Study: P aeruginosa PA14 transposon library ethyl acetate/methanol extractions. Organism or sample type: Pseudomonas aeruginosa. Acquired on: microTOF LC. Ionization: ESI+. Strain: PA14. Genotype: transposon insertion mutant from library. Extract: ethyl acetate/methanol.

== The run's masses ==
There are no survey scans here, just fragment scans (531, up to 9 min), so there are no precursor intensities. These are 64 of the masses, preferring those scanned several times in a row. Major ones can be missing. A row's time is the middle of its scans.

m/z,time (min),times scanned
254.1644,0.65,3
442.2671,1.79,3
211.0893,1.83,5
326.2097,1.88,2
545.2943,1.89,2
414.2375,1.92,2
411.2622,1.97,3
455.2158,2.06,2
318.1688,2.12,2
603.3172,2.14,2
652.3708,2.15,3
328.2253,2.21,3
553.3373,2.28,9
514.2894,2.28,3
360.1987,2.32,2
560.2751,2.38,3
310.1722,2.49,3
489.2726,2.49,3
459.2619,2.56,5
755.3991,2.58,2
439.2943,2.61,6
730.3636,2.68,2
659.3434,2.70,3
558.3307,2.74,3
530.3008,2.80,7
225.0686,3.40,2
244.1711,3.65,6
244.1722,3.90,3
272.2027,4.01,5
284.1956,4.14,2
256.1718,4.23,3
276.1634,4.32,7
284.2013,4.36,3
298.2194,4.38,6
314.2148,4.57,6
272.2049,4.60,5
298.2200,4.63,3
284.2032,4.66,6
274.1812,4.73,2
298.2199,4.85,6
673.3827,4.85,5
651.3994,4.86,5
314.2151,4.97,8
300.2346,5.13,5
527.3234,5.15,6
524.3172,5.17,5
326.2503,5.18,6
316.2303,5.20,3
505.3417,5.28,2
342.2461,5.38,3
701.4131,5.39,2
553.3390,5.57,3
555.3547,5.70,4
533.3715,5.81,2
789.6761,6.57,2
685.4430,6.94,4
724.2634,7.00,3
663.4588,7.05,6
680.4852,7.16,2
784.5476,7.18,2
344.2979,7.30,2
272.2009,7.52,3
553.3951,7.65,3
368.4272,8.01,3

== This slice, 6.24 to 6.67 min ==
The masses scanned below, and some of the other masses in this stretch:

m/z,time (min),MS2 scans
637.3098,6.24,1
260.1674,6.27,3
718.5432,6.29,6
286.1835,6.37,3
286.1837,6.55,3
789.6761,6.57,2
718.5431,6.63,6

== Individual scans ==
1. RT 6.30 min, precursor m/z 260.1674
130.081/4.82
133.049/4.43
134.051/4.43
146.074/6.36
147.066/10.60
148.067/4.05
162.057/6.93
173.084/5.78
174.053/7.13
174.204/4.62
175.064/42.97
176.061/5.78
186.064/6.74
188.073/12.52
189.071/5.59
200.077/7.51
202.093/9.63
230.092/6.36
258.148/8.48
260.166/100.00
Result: Tentatively 2-heptyl-3-hydroxy-4(1H)-Quinolone, CCCCCCCc1nc2ccccc2c(O)c1O (C16H21NO2, [M+H]+). Estimated probability 0.61.
Ranked candidates for C16H21NO2 [M+H]+: 2-heptyl-3-hydroxy-4(1H)-Quinolone, CCCCCCCc1nc2ccccc2c(O)c1O: 0.61; not listed: 0.39
Peaks: 162.057 C9H8NO2+ (loss of C7H14); 188.073 C11H10NO2+ (loss of C5H12); 260.166 C16H22NO2+ (precursor)

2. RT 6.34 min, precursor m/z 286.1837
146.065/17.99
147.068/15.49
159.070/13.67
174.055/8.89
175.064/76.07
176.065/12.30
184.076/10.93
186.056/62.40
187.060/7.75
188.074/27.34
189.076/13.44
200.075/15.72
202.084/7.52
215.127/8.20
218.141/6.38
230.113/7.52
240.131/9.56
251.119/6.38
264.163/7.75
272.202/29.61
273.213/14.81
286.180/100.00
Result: Ion formula probably C18H24NO2+. A better scan would help confirm this.

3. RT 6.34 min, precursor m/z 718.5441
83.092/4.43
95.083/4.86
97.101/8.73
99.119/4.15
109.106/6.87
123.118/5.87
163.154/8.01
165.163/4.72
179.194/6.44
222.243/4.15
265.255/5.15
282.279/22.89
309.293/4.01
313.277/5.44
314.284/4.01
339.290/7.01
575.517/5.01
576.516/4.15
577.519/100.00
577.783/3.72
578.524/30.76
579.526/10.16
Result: A weak lead: PE 34:1, C39H76NO8P, [M+H]+. A better scan would help confirm this. Estimated probability 0.55.
Peaks: 97.101 C7H13+; 123.118 C9H15+; 165.163 C12H21+; 265.255 C18H33O+; 282.279 C18H36NO+; 314.284 C22H36N+; 339.290 C21H39O3+; 575.517 C34H72O4P+; 577.519 C37H69O4+

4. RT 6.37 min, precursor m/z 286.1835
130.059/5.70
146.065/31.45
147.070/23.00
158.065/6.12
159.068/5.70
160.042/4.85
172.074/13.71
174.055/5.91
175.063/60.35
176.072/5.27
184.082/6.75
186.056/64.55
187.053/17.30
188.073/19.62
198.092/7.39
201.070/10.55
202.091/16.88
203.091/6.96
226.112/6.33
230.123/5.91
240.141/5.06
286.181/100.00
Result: Likely calcium adduct ion: CaC17H28N+. Estimated probability 0.58.

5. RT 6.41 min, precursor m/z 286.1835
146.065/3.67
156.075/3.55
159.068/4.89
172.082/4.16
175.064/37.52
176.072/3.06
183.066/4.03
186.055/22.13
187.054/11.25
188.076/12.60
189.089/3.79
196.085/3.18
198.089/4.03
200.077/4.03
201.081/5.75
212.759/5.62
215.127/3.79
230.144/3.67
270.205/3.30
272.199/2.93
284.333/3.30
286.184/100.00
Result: Likely calcium adduct ion: CaC15H29NNa+. Estimated probability 0.79.

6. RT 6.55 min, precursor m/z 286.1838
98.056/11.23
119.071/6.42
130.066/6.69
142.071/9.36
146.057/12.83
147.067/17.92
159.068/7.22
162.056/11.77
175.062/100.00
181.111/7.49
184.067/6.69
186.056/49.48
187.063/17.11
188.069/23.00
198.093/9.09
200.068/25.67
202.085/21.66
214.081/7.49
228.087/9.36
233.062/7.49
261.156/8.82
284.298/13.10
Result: Ion formula probably C18H24NO2+. Estimated probability 0.58.
Ranked candidates for C18H23NO2 [M+H]+: 1-hydroxy-2-(non-1-en-1-yl)quinolin-4-one, CCCCCCCC=Cc1cc(=O)c2ccccc2n1O: 0.22; not listed: 0.78
Peaks: 130.066 C9H8N+; 162.056 C9H8NO2+; 186.056 C11H8NO2+; 188.069 C11H10NO2+ (loss of C7H14); 198.093 C13H12NO+ (loss of C5H12O); 202.085 C12H12NO2+ (loss of C6H12)

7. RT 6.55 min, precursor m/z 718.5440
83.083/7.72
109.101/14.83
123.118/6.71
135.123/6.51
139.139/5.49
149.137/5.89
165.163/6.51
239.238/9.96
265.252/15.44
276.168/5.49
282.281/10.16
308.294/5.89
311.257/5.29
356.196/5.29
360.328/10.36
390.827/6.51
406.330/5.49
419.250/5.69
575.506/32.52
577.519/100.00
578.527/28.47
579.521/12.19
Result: Probably PE 34:1, C39H76NO8P, as [M+H]+. Estimated probability 0.72.
Peaks: 109.101 C8H13+; 123.118 C9H15+; 165.163 C12H21+; 239.238 C16H31O+; 265.252 C18H33O+; 282.281 C18H36NO+; 308.294 C20H38NO+; 311.257 C19H35O3+; 360.328 C24H42NO+; 406.330 C25H44NO3+; 575.506 C37H67O4+; 577.519 C37H69O4+; 578.527 C33H73NO4P+

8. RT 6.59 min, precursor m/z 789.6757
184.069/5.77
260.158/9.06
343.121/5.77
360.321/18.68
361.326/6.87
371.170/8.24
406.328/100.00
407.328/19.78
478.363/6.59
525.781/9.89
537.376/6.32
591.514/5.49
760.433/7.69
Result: Ion formula probably C46H90N2NaO6+. Estimated probability 0.51.
Ranked candidates for C23H45NO3 [2M+Na]+: N-Stearoyl valine, CCCCCCCCCCCCCCCCCC(=O)NC(C(=O)O)C(C)C: 0.16; 4-hydroxy-1-octadecylpyrrolidine-2-carboxylic acid, CCCCCCCCCCCCCCCCCCN1CC(O)CC1C(=O)O: 0.04; not listed: 0.80
Peaks: 360.321 C22H43NNaO+

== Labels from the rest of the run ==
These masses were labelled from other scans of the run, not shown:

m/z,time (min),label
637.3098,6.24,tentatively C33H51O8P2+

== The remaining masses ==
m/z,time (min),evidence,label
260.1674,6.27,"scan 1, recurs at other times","tentatively 2-heptyl-3-hydroxy-4(1H)-Quinolone, C16H21NO2 [M+H]+ (perhaps background, or a peak's tail)"
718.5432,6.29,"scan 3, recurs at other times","tentatively PE 34:1, C39H76NO8P [M+H]+ (perhaps background, or a peak's tail)"
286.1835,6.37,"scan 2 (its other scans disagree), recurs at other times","tentatively C18H24NO2+ (perhaps background, or a peak's tail)"
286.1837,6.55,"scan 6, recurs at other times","tentatively C18H24NO2+ (perhaps background, or a peak's tail)"
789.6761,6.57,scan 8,tentatively C46H90N2NaO6+
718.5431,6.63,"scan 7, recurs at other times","likely PE 34:1, C39H76NO8P [M+H]+ (perhaps background, or a peak's tail)"